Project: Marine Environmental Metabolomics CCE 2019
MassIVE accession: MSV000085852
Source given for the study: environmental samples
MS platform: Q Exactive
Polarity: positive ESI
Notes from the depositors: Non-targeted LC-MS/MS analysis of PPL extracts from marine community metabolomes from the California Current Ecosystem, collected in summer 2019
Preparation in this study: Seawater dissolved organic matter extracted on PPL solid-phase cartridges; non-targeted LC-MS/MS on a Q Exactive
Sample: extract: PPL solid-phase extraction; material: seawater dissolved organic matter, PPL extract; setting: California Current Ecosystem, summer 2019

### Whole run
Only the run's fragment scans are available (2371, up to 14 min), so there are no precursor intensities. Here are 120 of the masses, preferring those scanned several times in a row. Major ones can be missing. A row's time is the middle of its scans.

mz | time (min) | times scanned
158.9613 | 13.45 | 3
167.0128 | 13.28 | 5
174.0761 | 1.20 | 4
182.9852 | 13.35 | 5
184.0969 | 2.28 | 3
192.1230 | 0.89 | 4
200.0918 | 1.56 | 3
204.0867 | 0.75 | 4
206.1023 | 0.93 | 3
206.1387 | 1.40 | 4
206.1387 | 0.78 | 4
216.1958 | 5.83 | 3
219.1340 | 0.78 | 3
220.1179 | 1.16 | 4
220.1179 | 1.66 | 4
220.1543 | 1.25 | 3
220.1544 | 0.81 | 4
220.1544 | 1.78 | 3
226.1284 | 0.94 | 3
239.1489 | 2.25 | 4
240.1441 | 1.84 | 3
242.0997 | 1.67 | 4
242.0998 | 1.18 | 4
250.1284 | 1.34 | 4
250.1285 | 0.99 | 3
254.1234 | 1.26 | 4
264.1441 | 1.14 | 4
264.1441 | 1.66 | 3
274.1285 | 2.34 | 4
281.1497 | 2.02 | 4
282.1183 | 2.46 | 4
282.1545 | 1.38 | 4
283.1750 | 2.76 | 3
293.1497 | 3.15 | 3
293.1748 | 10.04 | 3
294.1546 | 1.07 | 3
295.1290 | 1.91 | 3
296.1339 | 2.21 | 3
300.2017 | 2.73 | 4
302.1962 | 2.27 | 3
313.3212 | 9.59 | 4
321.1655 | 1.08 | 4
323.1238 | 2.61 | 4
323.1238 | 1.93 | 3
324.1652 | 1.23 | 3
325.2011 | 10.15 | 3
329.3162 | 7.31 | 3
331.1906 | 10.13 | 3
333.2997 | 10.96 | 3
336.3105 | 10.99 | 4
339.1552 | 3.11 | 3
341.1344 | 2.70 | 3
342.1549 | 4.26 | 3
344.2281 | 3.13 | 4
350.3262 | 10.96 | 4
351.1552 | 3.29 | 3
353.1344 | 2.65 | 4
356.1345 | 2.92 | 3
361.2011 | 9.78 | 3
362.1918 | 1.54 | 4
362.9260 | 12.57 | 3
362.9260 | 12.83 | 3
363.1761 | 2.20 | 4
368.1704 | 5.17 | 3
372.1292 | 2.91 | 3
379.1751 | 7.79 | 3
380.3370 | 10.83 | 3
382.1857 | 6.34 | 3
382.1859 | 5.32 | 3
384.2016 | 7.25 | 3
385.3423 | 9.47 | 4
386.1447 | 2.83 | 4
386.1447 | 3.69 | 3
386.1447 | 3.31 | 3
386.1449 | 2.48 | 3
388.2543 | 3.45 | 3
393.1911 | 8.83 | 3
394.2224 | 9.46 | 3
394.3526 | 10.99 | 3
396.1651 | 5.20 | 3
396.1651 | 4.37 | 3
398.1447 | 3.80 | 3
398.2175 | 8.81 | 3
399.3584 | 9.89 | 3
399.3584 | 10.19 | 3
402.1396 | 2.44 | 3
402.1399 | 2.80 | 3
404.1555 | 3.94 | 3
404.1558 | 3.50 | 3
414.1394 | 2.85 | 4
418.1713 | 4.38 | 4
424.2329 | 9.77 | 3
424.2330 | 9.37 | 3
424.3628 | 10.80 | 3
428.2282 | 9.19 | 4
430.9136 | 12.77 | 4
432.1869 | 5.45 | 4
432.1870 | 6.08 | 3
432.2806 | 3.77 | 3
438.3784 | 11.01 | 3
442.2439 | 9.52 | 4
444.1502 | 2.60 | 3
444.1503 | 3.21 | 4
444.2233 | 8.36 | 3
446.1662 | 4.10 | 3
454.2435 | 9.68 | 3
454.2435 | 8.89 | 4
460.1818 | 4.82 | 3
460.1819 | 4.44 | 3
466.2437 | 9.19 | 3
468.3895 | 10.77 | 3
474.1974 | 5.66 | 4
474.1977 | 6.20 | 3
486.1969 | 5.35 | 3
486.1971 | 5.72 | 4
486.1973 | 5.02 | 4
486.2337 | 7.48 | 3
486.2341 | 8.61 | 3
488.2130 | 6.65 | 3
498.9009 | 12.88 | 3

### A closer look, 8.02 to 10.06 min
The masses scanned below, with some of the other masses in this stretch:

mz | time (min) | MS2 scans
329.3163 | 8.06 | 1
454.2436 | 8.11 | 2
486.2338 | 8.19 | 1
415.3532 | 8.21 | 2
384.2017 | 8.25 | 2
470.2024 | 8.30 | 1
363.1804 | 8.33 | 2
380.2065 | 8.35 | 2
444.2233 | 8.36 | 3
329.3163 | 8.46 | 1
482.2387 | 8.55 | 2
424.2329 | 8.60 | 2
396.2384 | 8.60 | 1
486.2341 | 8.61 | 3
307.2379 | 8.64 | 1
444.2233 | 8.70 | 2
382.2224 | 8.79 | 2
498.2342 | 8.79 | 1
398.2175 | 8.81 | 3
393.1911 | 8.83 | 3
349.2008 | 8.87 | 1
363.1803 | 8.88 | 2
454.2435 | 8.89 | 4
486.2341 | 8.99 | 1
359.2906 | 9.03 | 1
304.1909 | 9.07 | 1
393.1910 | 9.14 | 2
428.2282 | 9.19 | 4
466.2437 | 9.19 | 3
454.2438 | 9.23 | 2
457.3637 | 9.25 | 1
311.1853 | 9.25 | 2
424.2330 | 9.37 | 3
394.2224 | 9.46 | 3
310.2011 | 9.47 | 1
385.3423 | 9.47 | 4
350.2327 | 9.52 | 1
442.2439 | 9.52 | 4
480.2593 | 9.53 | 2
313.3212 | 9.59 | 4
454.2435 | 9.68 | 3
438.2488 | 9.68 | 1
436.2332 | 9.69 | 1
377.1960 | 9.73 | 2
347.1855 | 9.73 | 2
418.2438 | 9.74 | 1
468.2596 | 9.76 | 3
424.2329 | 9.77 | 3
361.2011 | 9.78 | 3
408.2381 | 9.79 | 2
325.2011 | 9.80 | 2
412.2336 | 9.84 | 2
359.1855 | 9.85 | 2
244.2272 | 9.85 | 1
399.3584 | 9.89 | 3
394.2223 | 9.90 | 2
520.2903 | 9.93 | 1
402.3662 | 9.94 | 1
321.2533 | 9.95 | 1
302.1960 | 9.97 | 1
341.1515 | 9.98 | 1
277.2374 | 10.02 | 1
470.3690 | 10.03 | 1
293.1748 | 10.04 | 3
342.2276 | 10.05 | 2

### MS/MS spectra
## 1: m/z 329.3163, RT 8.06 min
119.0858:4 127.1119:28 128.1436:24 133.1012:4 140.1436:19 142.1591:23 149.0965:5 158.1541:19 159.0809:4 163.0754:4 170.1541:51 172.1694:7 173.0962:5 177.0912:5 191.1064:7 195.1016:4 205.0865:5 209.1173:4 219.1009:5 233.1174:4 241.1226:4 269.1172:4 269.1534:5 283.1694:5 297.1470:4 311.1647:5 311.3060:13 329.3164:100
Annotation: Composition C19H41N2O2+; not identified further. (p = 0.96).
Peak assignments:
329.3164 C19H41N2O2+ precursor
311.3060 C19H39N2O+
172.1694 C10H22NO+
170.1541 C10H20NO+
158.1541 C9H20NO+
149.0965 C10H13O+
142.1591 C9H20N+
140.1436 C9H18N+
133.1012 C10H13+
128.1436 C8H18N+
127.1119 C8H15O+
119.0858 C9H11+

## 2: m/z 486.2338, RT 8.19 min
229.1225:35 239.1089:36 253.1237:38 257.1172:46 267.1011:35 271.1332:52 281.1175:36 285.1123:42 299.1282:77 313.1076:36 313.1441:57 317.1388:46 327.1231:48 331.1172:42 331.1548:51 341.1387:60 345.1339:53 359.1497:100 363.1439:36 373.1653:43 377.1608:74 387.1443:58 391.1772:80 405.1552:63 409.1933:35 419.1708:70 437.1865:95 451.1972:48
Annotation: C23H36NO10+; most likely C23H32O10 as [M+NH4]+. No structure assigned. (p = 0.97).
Peak assignments:
451.1972 C23H31O9+
419.1708 C22H27O8+
405.1552 C21H25O8+
391.1772 C21H27O7+
387.1443 C21H23O7+
377.1608 C20H25O7+
373.1653 C21H25O6+
359.1497 C20H23O6+
341.1387 C20H21O5+
267.1011 C17H15O3+
257.1172 C16H17O3+
253.1237 C17H17O2+
229.1225 C15H17O2+

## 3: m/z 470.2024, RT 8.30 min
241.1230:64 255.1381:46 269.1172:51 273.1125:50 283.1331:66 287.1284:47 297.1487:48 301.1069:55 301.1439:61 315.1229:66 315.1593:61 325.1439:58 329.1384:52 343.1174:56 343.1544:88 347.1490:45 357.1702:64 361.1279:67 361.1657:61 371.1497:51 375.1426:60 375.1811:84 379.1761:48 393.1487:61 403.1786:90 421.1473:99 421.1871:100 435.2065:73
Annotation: C22H32NO10+; most likely C22H28O10 as [M+NH4]+. No structure assigned. (p = 0.93).
Peak assignments:
379.1761 C20H27O7+
375.1811 C21H27O6+
371.1497 C21H23O6+
361.1657 C20H25O6+
361.1279 C19H21O7+
357.1702 C21H25O5+
347.1490 C19H23O6+
343.1544 C20H23O5+
343.1174 C19H19O6+
329.1384 C19H21O5+
325.1439 C20H21O4+
315.1593 C19H23O4+
301.1439 C18H21O4+
297.1487 C19H21O3+
287.1284 C17H19O4+
273.1125 C16H17O4+
255.1381 C17H19O2+
241.1230 C16H17O2+

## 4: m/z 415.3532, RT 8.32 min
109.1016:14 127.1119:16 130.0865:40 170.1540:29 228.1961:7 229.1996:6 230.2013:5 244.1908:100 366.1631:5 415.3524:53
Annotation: Tentative composition C23H47N2O4+. (p = 0.63).
Peak assignments:
415.3524 C23H47N2O4+ precursor
244.1908 C13H26NO3+
228.1961 C13H26NO2+
170.1540 C10H20NO+
130.0865 C6H12NO2+
127.1119 C8H15O+
109.1016 C8H13+

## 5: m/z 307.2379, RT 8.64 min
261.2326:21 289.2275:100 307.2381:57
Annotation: Composition C18H31N2O2+; not identified further. (p = 0.99).
Peak assignments:
307.2381 C18H31N2O2+ precursor
289.2275 C18H29N2O+
261.2326 C17H29N2+

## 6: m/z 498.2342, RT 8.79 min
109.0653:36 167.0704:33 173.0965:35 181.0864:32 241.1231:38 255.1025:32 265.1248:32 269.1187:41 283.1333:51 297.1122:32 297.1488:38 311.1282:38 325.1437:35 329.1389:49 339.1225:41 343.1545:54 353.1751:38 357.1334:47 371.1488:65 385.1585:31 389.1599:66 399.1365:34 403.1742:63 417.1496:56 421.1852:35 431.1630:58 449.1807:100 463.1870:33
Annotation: Tentative composition C24H36NO10+. (p = 0.89).
Peak assignments:
449.1807 C23H29O9+
421.1852 C22H29O8+
389.1599 C21H25O7+
371.1488 C21H23O6+
353.1751 C22H25O4+
269.1187 C17H17O3+
255.1025 C16H15O3+
241.1231 C16H17O2+
181.0864 C10H13O3+
173.0965 C12H13O+
167.0704 C9H11O3+
109.0653 C7H9O+

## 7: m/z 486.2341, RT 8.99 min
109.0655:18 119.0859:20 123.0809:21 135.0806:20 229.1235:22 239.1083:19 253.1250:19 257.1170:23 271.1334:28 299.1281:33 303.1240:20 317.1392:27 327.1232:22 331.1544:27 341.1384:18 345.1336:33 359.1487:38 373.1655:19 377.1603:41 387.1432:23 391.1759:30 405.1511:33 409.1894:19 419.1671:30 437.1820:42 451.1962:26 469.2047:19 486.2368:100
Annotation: C23H36NO10+; most likely C23H32O10 as [M+NH4]+. No structure assigned. (p = 0.92).
Peak assignments:
486.2368 C23H36NO10+ precursor
451.1962 C23H31O9+
437.1820 C22H29O9+
391.1759 C21H27O7+
387.1432 C21H23O7+
377.1603 C20H25O7+
373.1655 C21H25O6+
359.1487 C20H23O6+
341.1384 C20H21O5+
257.1170 C16H17O3+
239.1083 C16H15O2+
229.1235 C15H17O2+
135.0806 C9H11O+
123.0809 C8H11O+
119.0859 C9H11+
109.0655 C7H9O+

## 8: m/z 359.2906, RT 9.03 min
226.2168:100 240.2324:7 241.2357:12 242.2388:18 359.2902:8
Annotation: Formula candidates: C19H39N2O4+ 0.50. Top candidate: [M+H]+ of C19H38N2O4. If C19H39N2O4+: fragments: 240.2324 C15H30NO+, 226.2168 C14H28NO+.

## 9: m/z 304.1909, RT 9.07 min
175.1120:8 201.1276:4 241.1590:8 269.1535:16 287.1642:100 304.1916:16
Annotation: C18H26NO3+; most likely C18H22O3 as [M+NH4]+. No structure assigned. (p = 0.87).
Peak assignments:
304.1916 C18H26NO3+ precursor
287.1642 C18H23O3+
269.1535 C18H21O2+
241.1590 C17H21O+
201.1276 C14H17O+
175.1120 C12H15O+

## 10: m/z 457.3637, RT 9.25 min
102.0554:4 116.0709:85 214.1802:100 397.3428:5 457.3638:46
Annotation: C25H49N2O5+; most likely C25H48N2O5 as [M+H]+. No structure assigned. (p = 0.74).
Peak assignments:
457.3638 C25H49N2O5+ precursor
397.3428 C23H45N2O3+
214.1802 C12H24NO2+
116.0709 C5H10NO2+
102.0554 C4H8NO2+

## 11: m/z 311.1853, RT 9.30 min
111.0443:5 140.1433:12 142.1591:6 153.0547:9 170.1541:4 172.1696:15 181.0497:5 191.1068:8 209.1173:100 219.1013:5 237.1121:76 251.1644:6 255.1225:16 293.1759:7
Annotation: Tentative composition C17H27O5+. (p = 0.83).
Peak assignments:
293.1759 C17H25O4+
255.1225 C13H19O5+
251.1644 C15H23O3+
237.1121 C13H17O4+
209.1173 C12H17O3+
191.1068 C12H15O2+
181.0497 C9H9O4+
153.0547 C8H9O3+
111.0443 C6H7O2+

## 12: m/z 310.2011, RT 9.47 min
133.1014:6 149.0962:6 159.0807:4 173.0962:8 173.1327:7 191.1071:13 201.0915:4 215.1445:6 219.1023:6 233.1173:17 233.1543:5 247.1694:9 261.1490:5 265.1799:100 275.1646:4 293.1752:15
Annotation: Composition C17H28NO4+; not identified further. (p = 0.99).
Peak assignments:
293.1752 C17H25O4+
275.1646 C17H23O3+
265.1799 C16H25O3+
261.1490 C16H21O3+
247.1694 C16H23O2+
233.1543 C15H21O2+
233.1173 C14H17O3+
215.1445 C15H19O+
191.1071 C12H15O2+
173.1327 C13H17+
159.0807 C11H11O+
149.0962 C10H13O+
133.1014 C10H13+

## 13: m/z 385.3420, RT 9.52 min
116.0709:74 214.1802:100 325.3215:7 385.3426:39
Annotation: C22H45N2O3+; most likely C22H44N2O3 as [M+H]+. No structure assigned. (p = 0.99).
Peak assignments:
385.3426 C22H45N2O3+ precursor
325.3215 C20H41N2O+
214.1802 C12H24NO2+
116.0709 C5H10NO2+

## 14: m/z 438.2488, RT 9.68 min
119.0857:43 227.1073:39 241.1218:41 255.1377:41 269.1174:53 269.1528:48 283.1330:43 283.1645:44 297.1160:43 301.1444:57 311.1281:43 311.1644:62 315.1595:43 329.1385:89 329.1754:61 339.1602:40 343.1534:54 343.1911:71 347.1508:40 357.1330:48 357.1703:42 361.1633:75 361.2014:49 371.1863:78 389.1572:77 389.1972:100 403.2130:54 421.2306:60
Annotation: Composition C23H36NO7+; not identified further. (p = 1.00).
Peak assignments:
403.2130 C23H31O6+
389.1972 C22H29O6+
371.1863 C22H27O5+
361.2014 C21H29O5+
357.1703 C21H25O5+
343.1911 C21H27O4+
343.1534 C20H23O5+
339.1602 C21H23O4+
329.1754 C20H25O4+
311.1644 C20H23O3+
227.1073 C15H15O2+
119.0857 C9H11+

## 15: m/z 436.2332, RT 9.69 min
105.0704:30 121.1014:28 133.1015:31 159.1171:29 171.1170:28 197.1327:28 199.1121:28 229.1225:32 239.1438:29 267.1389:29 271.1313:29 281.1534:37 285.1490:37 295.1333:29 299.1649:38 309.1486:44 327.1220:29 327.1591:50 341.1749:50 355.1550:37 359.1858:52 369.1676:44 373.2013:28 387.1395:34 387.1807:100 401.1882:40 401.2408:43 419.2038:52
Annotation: C23H34NO7+; most likely C23H30O7 as [M+NH4]+. No structure assigned. (p = 0.96).
Peak assignments:
387.1807 C22H27O6+
373.2013 C22H29O5+
359.1858 C21H27O5+
355.1550 C21H23O5+
341.1749 C21H25O4+
327.1591 C20H23O4+
309.1486 C20H21O3+
299.1649 C19H23O3+
285.1490 C18H21O3+
239.1438 C17H19O+
229.1225 C15H17O2+
199.1121 C14H15O+
197.1327 C15H17+
171.1170 C13H15+
159.1171 C12H15+
133.1015 C10H13+
121.1014 C9H13+
105.0704 C8H9+

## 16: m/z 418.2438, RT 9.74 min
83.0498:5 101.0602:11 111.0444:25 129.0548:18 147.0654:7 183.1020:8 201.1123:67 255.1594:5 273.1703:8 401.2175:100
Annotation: Composition C20H36NO8+; not identified further. (p = 1.00). Class: Carboxylic acids and derivatives.
Peak assignments:
401.2175 C20H33O8+
273.1703 C14H25O5+
255.1594 C14H23O4+
201.1123 C10H17O4+
183.1020 C10H15O3+
147.0654 C6H11O4+
129.0548 C6H9O3+
111.0444 C6H7O2+
101.0602 C5H9O2+
83.0498 C5H7O+

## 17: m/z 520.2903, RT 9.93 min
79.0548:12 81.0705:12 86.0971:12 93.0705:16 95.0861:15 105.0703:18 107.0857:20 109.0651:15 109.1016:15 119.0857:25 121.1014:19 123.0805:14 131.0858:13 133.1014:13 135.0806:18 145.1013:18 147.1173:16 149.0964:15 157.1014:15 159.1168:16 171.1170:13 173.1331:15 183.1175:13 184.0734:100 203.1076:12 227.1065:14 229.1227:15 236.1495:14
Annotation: Formula candidates: C28H42NO8+ 0.81. If C28H42NO8+: assigned product ions: 236.1495 C10H22NO5+, 229.1227 C15H17O2+, 227.1065 C15H15O2+, 203.1076 C13H15O2+, 183.1175 C14H15+, 173.1331 C13H17+, 171.1170 C13H15+, 159.1168 C12H15+, 157.1014 C12H13+, 149.0964 C10H13O+, 147.1173 C11H15+, 145.1013 C11H13+, 135.0806 C9H11O+, 133.1014 C10H13+, 131.0858 C10H11+, 123.0805 C8H11O+, 121.1014 C9H13+, 119.0857 C9H11+, 109.1016 C8H13+, 109.0651 C7H9O+, 107.0857 C8H11+, 105.0703 C8H9+, 95.0861 C7H11+, 93.0705 C7H9+, 81.0705 C6H9+, 79.0548 C6H7+.

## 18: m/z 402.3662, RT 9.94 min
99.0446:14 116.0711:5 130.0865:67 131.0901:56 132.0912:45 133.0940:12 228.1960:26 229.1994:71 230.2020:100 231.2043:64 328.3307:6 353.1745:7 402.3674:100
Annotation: Fragments with one fitting formula: 130.0865 C6H12NO2+, 99.0446 C5H7O2+.

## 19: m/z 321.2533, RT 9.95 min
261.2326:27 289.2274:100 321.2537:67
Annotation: C19H33N2O2+; most likely C19H32N2O2 as [M+H]+. No structure assigned. (p = 0.82).
Peak assignments:
321.2537 C19H33N2O2+ precursor
289.2274 C18H29N2O+
261.2326 C17H29N2+

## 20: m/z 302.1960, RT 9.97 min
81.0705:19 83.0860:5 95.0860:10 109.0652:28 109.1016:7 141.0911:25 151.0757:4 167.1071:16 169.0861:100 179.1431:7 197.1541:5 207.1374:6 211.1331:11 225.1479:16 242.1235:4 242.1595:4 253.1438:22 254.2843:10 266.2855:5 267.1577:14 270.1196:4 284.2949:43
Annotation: C15H28NO5+; most likely C15H24O5 as [M+NH4]+. No structure assigned. (p = 0.94).
Peak assignments:
253.1438 C14H21O4+
211.1331 C12H19O3+
197.1541 C12H21O2+
179.1431 C12H19O+
169.0861 C9H13O3+
167.1071 C10H15O2+
151.0757 C9H11O2+
141.0911 C8H13O2+
109.1016 C8H13+
109.0652 C7H9O+
95.0860 C7H11+
83.0860 C6H11+
81.0705 C6H9+

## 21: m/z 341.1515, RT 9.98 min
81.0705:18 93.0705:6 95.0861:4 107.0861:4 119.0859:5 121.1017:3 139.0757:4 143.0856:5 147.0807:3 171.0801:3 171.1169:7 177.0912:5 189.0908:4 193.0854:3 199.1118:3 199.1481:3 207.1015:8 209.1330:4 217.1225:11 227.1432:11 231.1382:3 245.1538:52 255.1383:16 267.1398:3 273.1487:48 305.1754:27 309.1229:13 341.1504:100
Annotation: Likely calcium adduct ion: CaC15H27NO5+. (p = 0.52)

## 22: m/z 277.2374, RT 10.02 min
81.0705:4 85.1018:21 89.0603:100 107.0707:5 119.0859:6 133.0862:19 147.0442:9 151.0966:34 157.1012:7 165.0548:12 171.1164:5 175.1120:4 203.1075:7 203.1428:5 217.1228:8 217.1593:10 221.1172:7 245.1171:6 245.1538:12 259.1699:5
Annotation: [M+H]+ of C15H32O4; best candidate, uncertain: 2-[2-(2-nonoxyethoxy)ethoxy]ethanol, CCCCCCCCCOCCOCCOCCO. (p = 0.57).
Peak assignments:
151.0966 C6H15O4+
119.0859 C9H11+
107.0707 C4H11O3+
85.1018 C6H13+
81.0705 C6H9+
Possible structures for C15H32O4 [M+H]+ (probability):
2-[2-(2-nonoxyethoxy)ethoxy]ethanol, CCCCCCCCCOCCOCCOCCO, p=0.57
not listed, p=0.43

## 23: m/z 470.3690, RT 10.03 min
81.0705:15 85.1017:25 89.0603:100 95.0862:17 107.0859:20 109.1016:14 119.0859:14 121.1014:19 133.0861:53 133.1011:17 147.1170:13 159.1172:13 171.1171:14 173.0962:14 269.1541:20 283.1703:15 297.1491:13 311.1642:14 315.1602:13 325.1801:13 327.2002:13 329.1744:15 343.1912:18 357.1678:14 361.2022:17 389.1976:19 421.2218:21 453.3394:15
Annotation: C23H52NO8+; most likely C23H48O8 as [M+NH4]+. No structure assigned. (p = 0.91). Class: Organooxygen compounds.
Peak assignments:
173.0962 C12H13O+
171.1171 C13H15+
159.1172 C12H15+
147.1170 C11H15+
133.1011 C10H13+
133.0861 C6H13O3+
121.1014 C9H13+
119.0859 C9H11+
109.1016 C8H13+
107.0859 C8H11+
95.0862 C7H11+
89.0603 C4H9O2+
85.1017 C6H13+
81.0705 C6H9+
Possible structures for C23H48O8 [M+NH4]+ (probability):
CCCCCCCCCOCCOCCOCCOCCOCCOCCOCCO, p=0.26
not listed, p=0.74

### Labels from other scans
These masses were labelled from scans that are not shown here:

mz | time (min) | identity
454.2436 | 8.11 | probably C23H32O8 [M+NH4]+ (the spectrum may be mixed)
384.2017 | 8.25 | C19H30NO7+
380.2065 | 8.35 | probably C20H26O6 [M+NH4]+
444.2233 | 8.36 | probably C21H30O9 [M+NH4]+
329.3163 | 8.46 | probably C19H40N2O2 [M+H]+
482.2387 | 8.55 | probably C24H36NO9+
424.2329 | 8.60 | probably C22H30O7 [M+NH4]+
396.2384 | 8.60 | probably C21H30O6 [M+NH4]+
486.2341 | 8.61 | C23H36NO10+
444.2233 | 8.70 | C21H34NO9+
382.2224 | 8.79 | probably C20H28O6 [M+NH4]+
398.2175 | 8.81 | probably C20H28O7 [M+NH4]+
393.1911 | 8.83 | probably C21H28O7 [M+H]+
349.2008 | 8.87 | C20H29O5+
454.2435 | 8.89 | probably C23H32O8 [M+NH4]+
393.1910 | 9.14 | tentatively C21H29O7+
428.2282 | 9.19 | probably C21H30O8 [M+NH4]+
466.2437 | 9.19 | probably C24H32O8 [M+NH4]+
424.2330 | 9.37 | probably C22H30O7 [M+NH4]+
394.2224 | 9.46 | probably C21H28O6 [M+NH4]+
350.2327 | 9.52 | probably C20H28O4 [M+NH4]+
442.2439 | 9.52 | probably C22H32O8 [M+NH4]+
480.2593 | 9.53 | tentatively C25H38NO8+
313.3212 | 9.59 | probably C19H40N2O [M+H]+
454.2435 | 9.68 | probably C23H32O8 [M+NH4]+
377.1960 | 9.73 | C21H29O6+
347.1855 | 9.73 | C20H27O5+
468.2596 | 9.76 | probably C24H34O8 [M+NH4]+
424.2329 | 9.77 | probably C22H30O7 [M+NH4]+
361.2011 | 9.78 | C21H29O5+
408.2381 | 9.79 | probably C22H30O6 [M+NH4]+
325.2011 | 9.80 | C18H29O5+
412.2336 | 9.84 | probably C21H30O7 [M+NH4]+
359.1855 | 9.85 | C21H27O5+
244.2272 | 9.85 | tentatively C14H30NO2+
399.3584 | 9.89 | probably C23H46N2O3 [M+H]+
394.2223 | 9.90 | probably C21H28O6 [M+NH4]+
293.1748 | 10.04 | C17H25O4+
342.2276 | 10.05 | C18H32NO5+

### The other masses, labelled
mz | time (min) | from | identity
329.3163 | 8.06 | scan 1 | C19H41N2O2+
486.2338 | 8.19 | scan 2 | probably C23H32O10 [M+NH4]+
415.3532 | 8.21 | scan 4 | tentatively C23H47N2O4+
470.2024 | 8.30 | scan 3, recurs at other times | probably C22H28O10 [M+NH4]+ (perhaps background, or a peak's tail)
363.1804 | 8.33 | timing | probably [M+H]+ of the molecule that gives 380.2065 (C20H26O6)
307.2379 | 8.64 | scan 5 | C18H31N2O2+
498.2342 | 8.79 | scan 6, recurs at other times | tentatively C24H36NO10+ (perhaps background, or a peak's tail)
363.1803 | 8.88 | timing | probably [M+H-H2O]+ of the molecule that gives 398.2175 (C20H28O7)
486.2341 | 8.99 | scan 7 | probably C23H32O10 [M+NH4]+
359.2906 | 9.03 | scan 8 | no label
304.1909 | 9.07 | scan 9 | probably C18H22O3 [M+NH4]+
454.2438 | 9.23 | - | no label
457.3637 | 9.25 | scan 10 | probably C25H48N2O5 [M+H]+
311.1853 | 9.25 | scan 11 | tentatively C17H27O5+
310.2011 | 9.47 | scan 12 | C17H28NO4+
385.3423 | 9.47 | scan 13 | probably C22H44N2O3 [M+H]+
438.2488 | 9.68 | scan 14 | C23H36NO7+
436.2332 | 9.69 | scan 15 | probably C23H30O7 [M+NH4]+
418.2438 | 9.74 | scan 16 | C20H36NO8+
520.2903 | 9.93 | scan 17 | no label
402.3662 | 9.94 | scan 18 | no label
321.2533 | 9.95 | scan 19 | probably C19H32N2O2 [M+H]+
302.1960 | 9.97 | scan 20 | probably C15H24O5 [M+NH4]+
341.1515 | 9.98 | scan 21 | probably a calcium adduct ion
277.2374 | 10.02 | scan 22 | tentatively 2-[2-(2-nonoxyethoxy)ethoxy]ethanol, C15H32O4 [M+H]+, usually a lab contaminant
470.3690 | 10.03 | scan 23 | probably C23H48O8 [M+NH4]+

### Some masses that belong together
- At 8.35 min, 2 masses probably come from one molecule, C20H26O6: 380.2065 [M+NH4]+ and 363.1804 [M+H]+.
- At 8.81 min, 2 masses probably come from one molecule, C20H28O7: 398.2175 [M+NH4]+ and 363.1803 [M+H-H2O]+.